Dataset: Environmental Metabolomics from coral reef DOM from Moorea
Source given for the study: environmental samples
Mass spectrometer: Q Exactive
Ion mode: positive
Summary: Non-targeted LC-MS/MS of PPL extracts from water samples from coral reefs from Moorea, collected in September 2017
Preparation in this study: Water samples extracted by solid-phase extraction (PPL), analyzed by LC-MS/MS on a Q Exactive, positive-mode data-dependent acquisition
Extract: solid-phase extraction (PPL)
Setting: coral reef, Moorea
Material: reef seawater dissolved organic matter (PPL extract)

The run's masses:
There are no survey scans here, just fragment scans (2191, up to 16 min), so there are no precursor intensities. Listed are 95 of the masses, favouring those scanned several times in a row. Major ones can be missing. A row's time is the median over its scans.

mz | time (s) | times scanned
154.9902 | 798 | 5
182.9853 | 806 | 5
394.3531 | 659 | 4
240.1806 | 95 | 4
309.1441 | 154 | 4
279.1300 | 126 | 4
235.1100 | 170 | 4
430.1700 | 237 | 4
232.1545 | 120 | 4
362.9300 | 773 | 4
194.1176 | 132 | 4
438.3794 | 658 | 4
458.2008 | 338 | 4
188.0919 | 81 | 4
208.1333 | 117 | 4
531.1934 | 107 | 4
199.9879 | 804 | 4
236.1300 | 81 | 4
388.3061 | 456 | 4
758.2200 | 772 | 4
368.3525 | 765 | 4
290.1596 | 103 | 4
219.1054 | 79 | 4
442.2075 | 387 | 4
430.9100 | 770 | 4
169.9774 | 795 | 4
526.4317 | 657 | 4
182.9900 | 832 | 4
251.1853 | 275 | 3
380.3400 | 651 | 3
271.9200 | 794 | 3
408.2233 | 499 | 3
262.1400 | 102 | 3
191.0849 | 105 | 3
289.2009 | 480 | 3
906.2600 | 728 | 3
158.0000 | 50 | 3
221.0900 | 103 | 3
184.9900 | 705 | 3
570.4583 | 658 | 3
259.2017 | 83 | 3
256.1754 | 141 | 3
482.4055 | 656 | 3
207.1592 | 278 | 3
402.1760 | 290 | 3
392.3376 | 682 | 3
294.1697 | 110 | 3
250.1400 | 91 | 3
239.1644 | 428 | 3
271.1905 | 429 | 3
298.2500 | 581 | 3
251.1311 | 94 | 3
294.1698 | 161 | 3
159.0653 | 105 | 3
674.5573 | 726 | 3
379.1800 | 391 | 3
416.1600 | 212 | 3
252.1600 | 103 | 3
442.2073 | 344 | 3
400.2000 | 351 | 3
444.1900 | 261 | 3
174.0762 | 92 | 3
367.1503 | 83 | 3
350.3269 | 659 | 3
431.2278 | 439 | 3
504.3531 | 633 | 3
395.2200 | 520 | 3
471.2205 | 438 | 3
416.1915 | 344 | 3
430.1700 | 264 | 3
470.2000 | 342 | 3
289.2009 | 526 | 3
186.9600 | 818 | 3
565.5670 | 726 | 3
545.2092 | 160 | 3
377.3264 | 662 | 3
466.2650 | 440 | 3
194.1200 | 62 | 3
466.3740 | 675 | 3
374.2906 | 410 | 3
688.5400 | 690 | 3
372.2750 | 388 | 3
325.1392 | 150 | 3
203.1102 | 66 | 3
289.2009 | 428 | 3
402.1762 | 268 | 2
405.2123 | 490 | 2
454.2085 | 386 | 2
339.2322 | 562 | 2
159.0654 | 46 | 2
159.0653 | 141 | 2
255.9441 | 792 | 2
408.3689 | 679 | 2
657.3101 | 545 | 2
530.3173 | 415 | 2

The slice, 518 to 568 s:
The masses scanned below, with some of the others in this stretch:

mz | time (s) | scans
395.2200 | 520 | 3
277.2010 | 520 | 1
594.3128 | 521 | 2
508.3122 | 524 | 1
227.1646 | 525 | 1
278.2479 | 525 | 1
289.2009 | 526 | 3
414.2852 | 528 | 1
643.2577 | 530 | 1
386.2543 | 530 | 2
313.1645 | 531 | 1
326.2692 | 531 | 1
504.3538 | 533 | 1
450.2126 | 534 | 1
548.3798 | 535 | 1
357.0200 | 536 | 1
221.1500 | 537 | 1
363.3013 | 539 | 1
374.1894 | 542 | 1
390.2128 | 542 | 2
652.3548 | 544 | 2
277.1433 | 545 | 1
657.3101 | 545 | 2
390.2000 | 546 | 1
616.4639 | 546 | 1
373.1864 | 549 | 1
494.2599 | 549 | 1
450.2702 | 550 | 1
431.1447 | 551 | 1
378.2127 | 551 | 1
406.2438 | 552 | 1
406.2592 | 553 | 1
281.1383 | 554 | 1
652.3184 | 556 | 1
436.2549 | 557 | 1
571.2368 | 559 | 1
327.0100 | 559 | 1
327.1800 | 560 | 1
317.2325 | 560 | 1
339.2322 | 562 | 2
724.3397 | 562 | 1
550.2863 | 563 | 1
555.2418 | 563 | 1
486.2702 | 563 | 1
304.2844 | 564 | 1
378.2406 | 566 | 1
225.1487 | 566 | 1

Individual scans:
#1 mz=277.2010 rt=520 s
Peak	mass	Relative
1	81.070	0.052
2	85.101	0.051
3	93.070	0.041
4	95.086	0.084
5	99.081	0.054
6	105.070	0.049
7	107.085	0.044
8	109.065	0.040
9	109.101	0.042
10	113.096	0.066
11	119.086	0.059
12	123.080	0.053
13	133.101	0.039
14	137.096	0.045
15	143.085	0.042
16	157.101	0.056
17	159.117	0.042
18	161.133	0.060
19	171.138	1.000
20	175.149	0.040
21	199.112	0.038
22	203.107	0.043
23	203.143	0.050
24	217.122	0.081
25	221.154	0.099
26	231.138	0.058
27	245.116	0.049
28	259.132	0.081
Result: Ion C14H29O5+, likely [M+H]+ of C14H28O5; structure open.
Chance of each structure for C14H28O5 [M+H]+: 2-[2-(2-hydroxyethoxy)ethoxy]ethyl octanoate, CCCCCCCC(=O)OCCOCCOCCO (0.18) | other (0.82)
Peak formulas, by exact mass: 81.070: C6H9+ | 85.101: C6H13+ | 93.070: C7H9+ | 95.086: C7H11+ | 99.081: C6H11O+ | 105.070: C8H9+ | 107.085: C8H11+ | 109.065: C7H9O+ | 109.101: C8H13+ | 113.096: C7H13O+ | 119.086: C9H11+ | 123.080: C8H11O+ | 137.096: C9H13O+ | 143.085: C11H11+ | 159.117: C12H15+ | 161.133: C12H17+ | 171.138: C10H19O2+

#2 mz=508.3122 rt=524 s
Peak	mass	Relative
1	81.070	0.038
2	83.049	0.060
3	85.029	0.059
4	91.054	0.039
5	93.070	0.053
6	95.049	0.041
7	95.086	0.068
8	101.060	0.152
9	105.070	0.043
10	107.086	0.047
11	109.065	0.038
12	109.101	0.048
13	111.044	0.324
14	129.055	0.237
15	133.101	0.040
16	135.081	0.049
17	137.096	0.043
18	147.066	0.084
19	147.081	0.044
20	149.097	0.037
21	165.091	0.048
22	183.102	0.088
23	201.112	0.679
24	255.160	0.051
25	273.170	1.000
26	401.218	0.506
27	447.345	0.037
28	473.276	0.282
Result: Ion C24H46NO10+, likely [M+NH4]+ of C24H42O10; structure open.
Chance of each structure for C24H42O10 [M+NH4]+: O=C(CCCCC(=O)OCCCCOC(=O)CCCCC(=O)OCCCCO)OCCCCO (0.40) | other (0.60)
Peak formulas, by exact mass: 83.049: C5H7O+ | 85.029: C4H5O2+ | 93.070: C7H9+ | 95.049: C6H7O+ | 95.086: C7H11+ | 101.060: C5H9O2+ | 105.070: C8H9+ | 107.086: C8H11+ | 109.101: C8H13+ | 111.044: C6H7O2+ | 129.055: C6H9O3+ | 133.101: C10H13+ | 135.081: C9H11O+ | 137.096: C9H13O+ | 147.066: C6H11O4+ | 147.081: C10H11O+ | 165.091: C10H13O2+ | 183.102: C10H15O3+ | 201.112: C10H17O4+ | 255.160: C14H23O4+ | 273.170: C14H25O5+ | 473.276: C24H41O9+ (loss of H2O + NH3)

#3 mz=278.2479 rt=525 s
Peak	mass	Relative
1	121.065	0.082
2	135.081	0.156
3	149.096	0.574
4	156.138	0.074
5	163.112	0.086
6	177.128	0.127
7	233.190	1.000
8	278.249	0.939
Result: The ion is C18H32NO+.
Peak formulas, by exact mass: 121.065: C8H9O+ | 135.081: C9H11O+ | 149.096: C10H13O+ | 156.138: C9H18NO+ | 163.112: C11H15O+ | 177.128: C12H17O+ | 233.190: C16H25O+ (loss of C2H7N) | 278.249: precursor

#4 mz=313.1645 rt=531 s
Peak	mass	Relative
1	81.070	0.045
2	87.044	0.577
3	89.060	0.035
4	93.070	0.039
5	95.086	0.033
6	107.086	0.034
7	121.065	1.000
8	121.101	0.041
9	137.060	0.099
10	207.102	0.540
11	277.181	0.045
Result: Ion C16H25O6+, likely [M+H]+ of C16H24O6; structure open.
Chance of each structure for C16H24O6 [M+H]+: COc1ccc(CCC(=O)OCCOCCOCCO)cc1 (in silico) (0.13) | other (0.87)
Peak formulas, by exact mass: 81.070: C6H9+ | 87.044: C4H7O2+ | 121.065: C8H9O+ | 121.101: C9H13+ | 137.060: C8H9O2+ | 207.102: C12H15O3+

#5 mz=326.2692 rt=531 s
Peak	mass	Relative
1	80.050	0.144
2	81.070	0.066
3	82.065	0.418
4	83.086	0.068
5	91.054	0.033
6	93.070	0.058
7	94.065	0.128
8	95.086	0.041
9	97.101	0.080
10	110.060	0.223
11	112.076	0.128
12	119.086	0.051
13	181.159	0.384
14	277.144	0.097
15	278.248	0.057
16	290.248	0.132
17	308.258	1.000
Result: The ion is C19H36NO3+.
Peak formulas, by exact mass: 80.050: C5H6N+ | 81.070: C6H9+ | 82.065: C5H8N+ | 83.086: C6H11+ | 93.070: C7H9+ | 94.065: C6H8N+ | 95.086: C7H11+ | 97.101: C7H13+ | 110.060: C6H8NO+ | 112.076: C6H10NO+ | 119.086: C9H11+ | 181.159: C12H21O+ | 278.248: C18H32NO+ (loss of CH4O2) | 290.248: C19H32NO+ (loss of 2 H2O) | 308.258: C19H34NO2+ (loss of H2O)

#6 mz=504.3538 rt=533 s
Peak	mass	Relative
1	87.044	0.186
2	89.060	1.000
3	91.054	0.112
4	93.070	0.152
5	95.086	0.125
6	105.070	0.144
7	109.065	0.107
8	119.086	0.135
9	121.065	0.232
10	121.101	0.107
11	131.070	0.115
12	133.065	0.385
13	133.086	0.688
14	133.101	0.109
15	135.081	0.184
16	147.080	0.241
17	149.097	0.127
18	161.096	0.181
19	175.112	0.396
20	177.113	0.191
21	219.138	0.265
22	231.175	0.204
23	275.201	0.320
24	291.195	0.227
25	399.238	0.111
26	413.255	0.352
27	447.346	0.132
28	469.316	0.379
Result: Ion C26H50NO8+, likely [M+NH4]+ of C26H46O8; structure open.
Peak formulas, by exact mass: 87.044: C4H7O2+ | 89.060: C4H9O2+ | 91.054: C7H7+ | 93.070: C7H9+ | 95.086: C7H11+ | 105.070: C8H9+ | 109.065: C7H9O+ | 119.086: C9H11+ | 121.065: C8H9O+ | 121.101: C9H13+ | 131.070: C6H11O3+ | 133.065: C9H9O+ | 133.086: C6H13O3+ | 133.101: C10H13+ | 135.081: C9H11O+ | 147.080: C10H11O+ | 149.097: C10H13O+ | 161.096: C11H13O+ | 175.112: C12H15O+ | 177.113: C8H17O4+ | 219.138: C14H19O2+ | 231.175: C16H23O+ | 275.201: C18H27O2+ | 469.316: C26H45O7+ (loss of H2O + NH3)

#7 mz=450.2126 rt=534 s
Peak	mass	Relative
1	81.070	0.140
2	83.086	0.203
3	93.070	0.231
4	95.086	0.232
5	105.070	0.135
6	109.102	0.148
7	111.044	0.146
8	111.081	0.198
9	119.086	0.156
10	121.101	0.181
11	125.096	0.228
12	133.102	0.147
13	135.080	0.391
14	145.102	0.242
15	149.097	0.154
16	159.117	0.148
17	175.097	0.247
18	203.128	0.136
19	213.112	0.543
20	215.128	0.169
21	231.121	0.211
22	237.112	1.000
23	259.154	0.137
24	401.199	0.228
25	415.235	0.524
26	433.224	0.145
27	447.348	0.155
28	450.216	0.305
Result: Ion C23H32NO8+, likely [M+NH4]+ of C23H28O8; structure open. Likely class: Benzene and substituted derivatives.
Peak formulas, by exact mass: 81.070: C6H9+ | 83.086: C6H11+ | 93.070: C7H9+ | 95.086: C7H11+ | 105.070: C8H9+ | 109.102: C8H13+ | 111.044: C6H7O2+ | 111.081: C7H11O+ | 119.086: C9H11+ | 121.101: C9H13+ | 125.096: C8H13O+ | 133.102: C10H13+ | 135.080: C9H11O+ | 145.102: C11H13+ | 149.097: C10H13O+ | 159.117: C12H15+ | 175.097: C8H15O4+ | 203.128: C10H19O4+ | 213.112: C11H17O4+ | 215.128: C11H19O4+ | 237.112: C13H17O4+ | 259.154: C13H23O5+ | 450.216: precursor

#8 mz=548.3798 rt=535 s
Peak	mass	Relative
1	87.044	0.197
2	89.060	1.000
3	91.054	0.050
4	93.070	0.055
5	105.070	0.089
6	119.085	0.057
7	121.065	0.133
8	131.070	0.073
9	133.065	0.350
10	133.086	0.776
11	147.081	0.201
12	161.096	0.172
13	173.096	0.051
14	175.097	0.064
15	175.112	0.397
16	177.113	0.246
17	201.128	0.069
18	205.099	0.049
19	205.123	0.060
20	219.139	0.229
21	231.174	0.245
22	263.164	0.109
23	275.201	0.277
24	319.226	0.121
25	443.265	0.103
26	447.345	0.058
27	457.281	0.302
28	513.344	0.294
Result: Ion C28H54NO9+, likely [M+NH4]+ of C28H50O9; structure open.
Peak formulas, by exact mass: 87.044: C4H7O2+ | 89.060: C4H9O2+ | 91.054: C7H7+ | 93.070: C7H9+ | 105.070: C8H9+ | 119.085: C9H11+ | 121.065: C8H9O+ | 131.070: C6H11O3+ | 133.065: C9H9O+ | 133.086: C6H13O3+ | 147.081: C10H11O+ | 161.096: C11H13O+ | 173.096: C12H13O+ | 175.097: C8H15O4+ | 175.112: C12H15O+ | 177.113: C8H17O4+ | 201.128: C14H17O+ | 205.123: C13H17O2+ | 219.139: C14H19O2+ | 231.174: C16H23O+ | 263.164: C16H23O3+ | 275.201: C18H27O2+ | 513.344: C28H49O8+ (loss of H2O + NH3)

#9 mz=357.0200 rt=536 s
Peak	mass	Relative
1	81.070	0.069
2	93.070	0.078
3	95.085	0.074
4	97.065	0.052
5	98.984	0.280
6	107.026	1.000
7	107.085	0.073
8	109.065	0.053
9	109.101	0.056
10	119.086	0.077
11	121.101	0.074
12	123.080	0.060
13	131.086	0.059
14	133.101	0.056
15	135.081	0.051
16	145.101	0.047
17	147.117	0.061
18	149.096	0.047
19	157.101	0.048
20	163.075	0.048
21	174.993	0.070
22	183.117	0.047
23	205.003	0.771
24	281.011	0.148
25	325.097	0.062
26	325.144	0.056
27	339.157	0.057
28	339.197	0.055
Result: By mass alone: 147.117 C11H15+, 135.081 C9H11O+, 133.101 C10H13+, 131.086 C10H11+, 123.080 C8H11O+, 121.101 C9H13+, 119.086 C9H11+, 109.101 C8H13+, 109.065 C7H9O+, 107.085 C8H11+, 97.065 C6H9O+, 95.085 C7H11+, 93.070 C7H9+, 81.070 C6H9+. No formula scored well. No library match.

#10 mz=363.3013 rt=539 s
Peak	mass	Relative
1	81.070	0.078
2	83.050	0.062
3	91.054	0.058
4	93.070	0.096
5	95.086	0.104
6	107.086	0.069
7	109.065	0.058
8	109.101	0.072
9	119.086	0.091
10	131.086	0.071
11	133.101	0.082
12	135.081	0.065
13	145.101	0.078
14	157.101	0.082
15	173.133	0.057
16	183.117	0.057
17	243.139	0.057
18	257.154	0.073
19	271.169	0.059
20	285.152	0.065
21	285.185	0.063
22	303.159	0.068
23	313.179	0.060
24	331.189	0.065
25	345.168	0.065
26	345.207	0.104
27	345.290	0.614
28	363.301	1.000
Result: Precursor loses H2O to 345.290. Tentative formulas, best first: C22H39N2O2+ 0.89. Top candidate: [M+H]+ of C22H38N2O2. Under C22H39N2O2+: assigned ions: 345.290 C22H37N2O+, 183.117 C14H15+, 173.133 C13H17+, 157.101 C12H13+, 145.101 C11H13+, 135.081 C9H11O+, 133.101 C10H13+, 131.086 C10H11+, 119.086 C9H11+, 109.101 C8H13+, 109.065 C7H9O+, 107.086 C8H11+, 95.086 C7H11+, 93.070 C7H9+, 91.054 C7H7+, 83.050 C5H7O+, 81.070 C6H9+. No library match.

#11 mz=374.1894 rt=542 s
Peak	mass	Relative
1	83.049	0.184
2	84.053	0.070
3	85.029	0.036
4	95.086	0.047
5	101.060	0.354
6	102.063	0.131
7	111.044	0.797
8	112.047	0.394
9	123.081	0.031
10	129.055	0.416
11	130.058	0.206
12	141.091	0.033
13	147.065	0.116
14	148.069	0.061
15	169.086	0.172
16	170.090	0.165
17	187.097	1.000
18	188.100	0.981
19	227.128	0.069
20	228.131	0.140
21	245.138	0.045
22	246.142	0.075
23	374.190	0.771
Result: Precursor loses C6H10O4 to 228.131. By mass alone: 169.086 C9H13O3+, 147.065 C6H11O4+, 129.055 C6H9O3+, 111.044 C6H7O2+, 101.060 C5H9O2+, 83.049 C5H7O+. No formula scored well. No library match.

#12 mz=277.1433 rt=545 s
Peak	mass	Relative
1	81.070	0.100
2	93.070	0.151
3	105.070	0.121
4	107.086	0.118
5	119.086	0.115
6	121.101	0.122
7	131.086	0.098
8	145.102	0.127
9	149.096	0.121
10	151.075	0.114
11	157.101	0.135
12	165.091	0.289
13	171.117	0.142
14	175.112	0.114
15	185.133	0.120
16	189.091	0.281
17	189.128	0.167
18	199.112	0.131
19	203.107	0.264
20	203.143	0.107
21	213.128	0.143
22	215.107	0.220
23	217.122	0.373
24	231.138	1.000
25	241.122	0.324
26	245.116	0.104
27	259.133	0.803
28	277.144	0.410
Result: Ion C16H21O4+, likely [M+H]+ of C16H20O4; structure open.
Chance of each structure: CC1=C(C)C(=O)C(CCC2(C)CCC(=O)O2)=C(C)C1=O as [M+H]+ (0.21) | CC(=CCC1=C(C)C(=O)C(C)=C(C)C1=O)CCC(=O)O as [M+H]+ (0.16) | Tocopheronic acid, CC1=C(C)C(=O)C(CCC(C)(O)CCC(=O)O)=C(C)C1=O as [M+H-H2O]+ (0.07) | other (0.56)
Peak formulas, by exact mass: 81.070: C6H9+ | 93.070: C7H9+ | 105.070: C8H9+ | 107.086: C8H11+ | 119.086: C9H11+ | 121.101: C9H13+ | 131.086: C10H11+ | 145.102: C11H13+ | 149.096: C10H13O+ | 151.075: C9H11O2+ | 157.101: C12H13+ | 165.091: C10H13O2+ | 171.117: C13H15+ | 175.112: C12H15O+ | 185.133: C14H17+ (loss of C2H4O4) | 189.091: C12H13O2+ (loss of C4H8O2) | 189.128: C13H17O+ (loss of C3H4O3) | 199.112: C14H15O+ (loss of C2H6O3) | 203.107: C13H15O2+ (loss of C3H6O2) | 203.143: C14H19O+ (loss of C2H2O3) | 213.128: C15H17O+ (loss of CH2O2 + H2O) | 215.107: C14H15O2+ (loss of C2H6O2) | 217.122: C14H17O2+ (loss of C2H4O2) | 231.138: C15H19O2+ (loss of CH2O2) | 241.122: C16H17O2+ (loss of 2 H2O) | 245.116: C15H17O3+ (loss of CH4O) | 259.133: C16H19O3+ (loss of H2O) | 277.144: precursor

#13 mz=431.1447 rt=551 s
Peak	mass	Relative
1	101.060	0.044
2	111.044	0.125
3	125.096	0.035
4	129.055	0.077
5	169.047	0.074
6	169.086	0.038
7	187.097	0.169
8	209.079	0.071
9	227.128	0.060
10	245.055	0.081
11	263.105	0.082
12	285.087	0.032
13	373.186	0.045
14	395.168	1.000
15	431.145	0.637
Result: Ion C18H29ClNaO8+, likely [M+Na]+ of C18H29ClO8; structure open.
Peak formulas, by exact mass: 101.060: C5H9O2+ | 111.044: C6H7O2+ | 129.055: C6H9O3+ | 169.047: C6H10NaO4+ | 187.097: C9H15O4+ | 209.079: C9H14NaO4+ | 227.128: C12H19O4+ | 245.055: C9H15ClNaO4+ | 373.186: C18H29O8+ (loss of ClNa) | 395.168: C18H28NaO8+ (loss of HCl) | 431.145: precursor

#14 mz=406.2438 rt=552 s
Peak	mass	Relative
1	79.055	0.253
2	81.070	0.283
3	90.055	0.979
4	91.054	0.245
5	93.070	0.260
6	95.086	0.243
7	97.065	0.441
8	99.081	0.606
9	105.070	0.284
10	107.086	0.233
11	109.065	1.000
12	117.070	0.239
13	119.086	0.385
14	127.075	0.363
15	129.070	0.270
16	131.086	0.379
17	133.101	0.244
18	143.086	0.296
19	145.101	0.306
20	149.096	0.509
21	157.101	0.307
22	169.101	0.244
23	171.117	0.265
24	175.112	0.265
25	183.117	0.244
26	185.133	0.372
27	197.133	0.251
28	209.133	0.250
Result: The ion is C19H36NO8+.
Peak formulas, by exact mass: 79.055: C6H7+ | 81.070: C6H9+ | 90.055: C3H8NO2+ | 91.054: C7H7+ | 93.070: C7H9+ | 95.086: C7H11+ | 97.065: C6H9O+ | 99.081: C6H11O+ | 105.070: C8H9+ | 107.086: C8H11+ | 109.065: C7H9O+ | 117.070: C9H9+ | 119.086: C9H11+ | 127.075: C7H11O2+ | 129.070: C10H9+ | 131.086: C10H11+ | 133.101: C10H13+ | 143.086: C11H11+ | 145.101: C11H13+ | 149.096: C10H13O+ | 157.101: C12H13+ | 169.101: C13H13+ | 171.117: C13H15+ | 175.112: C12H15O+ | 183.117: C14H15+ | 185.133: C14H17+ | 197.133: C15H17+ | 209.133: C16H17+

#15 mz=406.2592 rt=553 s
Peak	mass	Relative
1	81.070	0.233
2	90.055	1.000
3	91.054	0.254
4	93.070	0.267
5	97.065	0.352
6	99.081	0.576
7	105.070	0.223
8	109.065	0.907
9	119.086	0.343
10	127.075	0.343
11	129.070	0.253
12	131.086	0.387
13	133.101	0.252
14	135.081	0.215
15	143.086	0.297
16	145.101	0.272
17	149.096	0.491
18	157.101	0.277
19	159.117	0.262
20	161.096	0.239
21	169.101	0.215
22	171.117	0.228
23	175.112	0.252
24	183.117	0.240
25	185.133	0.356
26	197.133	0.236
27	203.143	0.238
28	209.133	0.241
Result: The ion is C23H36NO5+.
Peak formulas, by exact mass: 81.070: C6H9+ | 90.055: C3H8NO2+ | 91.054: C7H7+ | 93.070: C7H9+ | 97.065: C6H9O+ | 99.081: C6H11O+ | 105.070: C8H9+ | 109.065: C7H9O+ | 119.086: C9H11+ | 127.075: C7H11O2+ | 129.070: C10H9+ | 131.086: C10H11+ | 133.101: C10H13+ | 135.081: C9H11O+ | 143.086: C11H11+ | 145.101: C11H13+ | 149.096: C10H13O+ | 157.101: C12H13+ | 159.117: C12H15+ | 161.096: C11H13O+ | 169.101: C13H13+ | 171.117: C13H15+ | 175.112: C12H15O+ | 183.117: C14H15+ | 185.133: C14H17+ | 197.133: C15H17+ | 203.143: C14H19O+ | 209.133: C16H17+

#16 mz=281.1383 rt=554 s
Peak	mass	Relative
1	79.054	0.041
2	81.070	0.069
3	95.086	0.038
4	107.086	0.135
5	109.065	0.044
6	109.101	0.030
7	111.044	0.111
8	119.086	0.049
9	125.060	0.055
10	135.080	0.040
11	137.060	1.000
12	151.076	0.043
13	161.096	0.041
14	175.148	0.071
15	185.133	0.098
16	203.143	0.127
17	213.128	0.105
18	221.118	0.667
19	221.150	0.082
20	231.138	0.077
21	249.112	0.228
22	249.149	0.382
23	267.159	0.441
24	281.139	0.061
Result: The ion is C15H21O5+.
Peak formulas, by exact mass: 79.054: C6H7+ | 81.070: C6H9+ | 107.086: C8H11+ | 109.065: C7H9O+ | 111.044: C6H7O2+ | 119.086: C9H11+ | 125.060: C7H9O2+ | 135.080: C9H11O+ | 137.060: C8H9O2+ | 151.076: C9H11O2+ | 161.096: C11H13O+ | 175.148: C13H19+ | 185.133: C14H17+ (loss of CH4O5) | 203.143: C14H19O+ (loss of CH2O4) | 221.118: C13H17O3+ (loss of C2H4O2) | 249.112: C14H17O4+ (loss of CH4O) | 281.139: precursor

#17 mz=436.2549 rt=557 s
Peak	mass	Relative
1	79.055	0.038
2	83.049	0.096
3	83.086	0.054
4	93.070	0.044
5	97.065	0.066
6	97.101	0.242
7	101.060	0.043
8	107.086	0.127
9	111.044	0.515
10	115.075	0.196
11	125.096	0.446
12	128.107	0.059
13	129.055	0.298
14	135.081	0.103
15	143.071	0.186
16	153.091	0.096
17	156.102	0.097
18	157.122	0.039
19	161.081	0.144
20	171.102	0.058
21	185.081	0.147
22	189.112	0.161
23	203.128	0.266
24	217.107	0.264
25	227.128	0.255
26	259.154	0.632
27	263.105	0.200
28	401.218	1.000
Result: Ion C20H38NO9+, likely [M+NH4]+ of C20H34O9; structure open.
Peak formulas, by exact mass: 83.049: C5H7O+ | 83.086: C6H11+ | 93.070: C7H9+ | 97.065: C6H9O+ | 97.101: C7H13+ | 101.060: C5H9O2+ | 107.086: C8H11+ | 111.044: C6H7O2+ | 115.075: C6H11O2+ | 125.096: C8H13O+ | 129.055: C6H9O3+ | 135.081: C9H11O+ | 143.071: C7H11O3+ | 153.091: C9H13O2+ | 156.102: C8H14NO2+ | 161.081: C7H13O4+ | 171.102: C9H15O3+ | 185.081: C9H13O4+ | 189.112: C9H17O4+ | 203.128: C10H19O4+ | 217.107: C10H17O5+ | 227.128: C12H19O4+ | 259.154: C13H23O5+ | 401.218: C20H33O8+ (loss of H2O + NH3)

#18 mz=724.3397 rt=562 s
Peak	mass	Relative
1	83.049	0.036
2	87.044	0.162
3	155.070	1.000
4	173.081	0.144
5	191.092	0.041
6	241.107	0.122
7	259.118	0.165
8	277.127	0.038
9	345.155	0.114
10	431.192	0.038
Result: Ion C32H54NO17+, likely [M+NH4]+ of C32H50O17; structure open. Likely class: Carboxylic acids and derivatives.
Chance of each structure for C32H50O17 [M+NH4]+: CC(O)CC(=O)OC(C)CC(=O)OC(C)CC(=O)OC(C)CC(=O)OC(C)CC(=O)OC(C)CC(=O)OC(C)CC(=O)OC(C)CC(=O)O (in silico) (0.24) | other (0.76)
Peak formulas, by exact mass: 87.044: C4H7O2+ | 155.070: C8H11O3+ | 173.081: C8H13O4+ | 191.092: C8H15O5+ | 241.107: C12H17O5+ | 259.118: C12H19O6+ | 345.155: C16H25O8+

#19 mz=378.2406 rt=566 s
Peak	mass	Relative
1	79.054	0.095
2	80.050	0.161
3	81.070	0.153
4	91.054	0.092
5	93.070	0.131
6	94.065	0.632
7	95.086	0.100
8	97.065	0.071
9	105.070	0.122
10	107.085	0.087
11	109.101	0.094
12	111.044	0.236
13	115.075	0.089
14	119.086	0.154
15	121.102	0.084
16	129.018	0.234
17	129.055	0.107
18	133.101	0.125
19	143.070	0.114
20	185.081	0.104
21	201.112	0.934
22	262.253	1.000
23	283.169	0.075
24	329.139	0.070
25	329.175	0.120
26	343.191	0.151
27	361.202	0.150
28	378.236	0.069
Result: Best ion formula, uncertain: C18H37NO5P+.

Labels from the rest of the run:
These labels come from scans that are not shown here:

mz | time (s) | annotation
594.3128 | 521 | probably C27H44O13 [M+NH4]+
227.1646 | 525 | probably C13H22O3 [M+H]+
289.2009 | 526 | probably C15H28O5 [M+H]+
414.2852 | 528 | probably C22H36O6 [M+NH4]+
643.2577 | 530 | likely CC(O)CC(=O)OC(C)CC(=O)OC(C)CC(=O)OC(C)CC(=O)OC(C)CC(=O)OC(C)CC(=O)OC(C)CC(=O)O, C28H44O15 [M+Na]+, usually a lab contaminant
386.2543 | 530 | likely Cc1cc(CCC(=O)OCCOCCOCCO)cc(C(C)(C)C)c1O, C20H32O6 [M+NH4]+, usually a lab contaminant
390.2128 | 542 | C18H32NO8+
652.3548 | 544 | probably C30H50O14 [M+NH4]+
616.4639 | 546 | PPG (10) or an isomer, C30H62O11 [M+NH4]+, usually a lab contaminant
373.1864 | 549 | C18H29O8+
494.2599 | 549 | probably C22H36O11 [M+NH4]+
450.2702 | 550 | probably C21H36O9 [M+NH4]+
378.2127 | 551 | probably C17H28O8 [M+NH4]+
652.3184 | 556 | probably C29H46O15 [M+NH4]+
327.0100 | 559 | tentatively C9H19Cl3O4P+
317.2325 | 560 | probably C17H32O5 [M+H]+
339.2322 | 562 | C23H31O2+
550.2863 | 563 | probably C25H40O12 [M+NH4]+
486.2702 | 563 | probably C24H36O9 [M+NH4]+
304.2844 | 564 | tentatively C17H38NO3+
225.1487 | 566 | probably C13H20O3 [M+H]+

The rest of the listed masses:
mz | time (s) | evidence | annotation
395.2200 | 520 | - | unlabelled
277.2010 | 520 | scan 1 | probably C14H28O5 [M+H]+
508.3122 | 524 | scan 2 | probably C24H42O10 [M+NH4]+
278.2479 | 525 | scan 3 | C18H32NO+
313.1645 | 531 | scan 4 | probably C16H24O6 [M+H]+
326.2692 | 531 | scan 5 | C19H36NO3+
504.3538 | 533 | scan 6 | probably C26H46O8 [M+NH4]+
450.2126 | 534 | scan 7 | probably C23H28O8 [M+NH4]+
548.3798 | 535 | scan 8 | probably C28H50O9 [M+NH4]+
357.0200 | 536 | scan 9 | unlabelled
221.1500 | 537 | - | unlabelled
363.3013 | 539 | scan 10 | unlabelled
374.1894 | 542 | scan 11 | unlabelled
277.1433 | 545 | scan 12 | probably C16H20O4 [M+H]+
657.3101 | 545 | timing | probably [M+Na]+ of the molecule that gives 652.3548 (C30H50O14)
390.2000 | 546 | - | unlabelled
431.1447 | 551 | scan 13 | probably C18H29ClO8 [M+Na]+
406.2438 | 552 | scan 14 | C19H36NO8+
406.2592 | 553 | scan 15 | C23H36NO5+
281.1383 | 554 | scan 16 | C15H21O5+
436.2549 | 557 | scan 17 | probably C20H34O9 [M+NH4]+
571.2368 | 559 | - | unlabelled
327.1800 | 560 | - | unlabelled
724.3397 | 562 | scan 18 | probably C32H50O17 [M+NH4]+
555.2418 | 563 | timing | probably [M+Na]+ of the molecule that gives 550.2863 (C25H40O12)
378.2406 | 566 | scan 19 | tentatively C18H37NO5P+

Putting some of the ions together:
- At 544 s, 2 masses probably come from one molecule, C30H50O14: 652.3548 [M+NH4]+ and 657.3101 [M+Na]+.
- At 563 s, 2 masses probably come from one molecule, C25H40O12: 550.2863 [M+NH4]+ and 555.2418 [M+Na]+.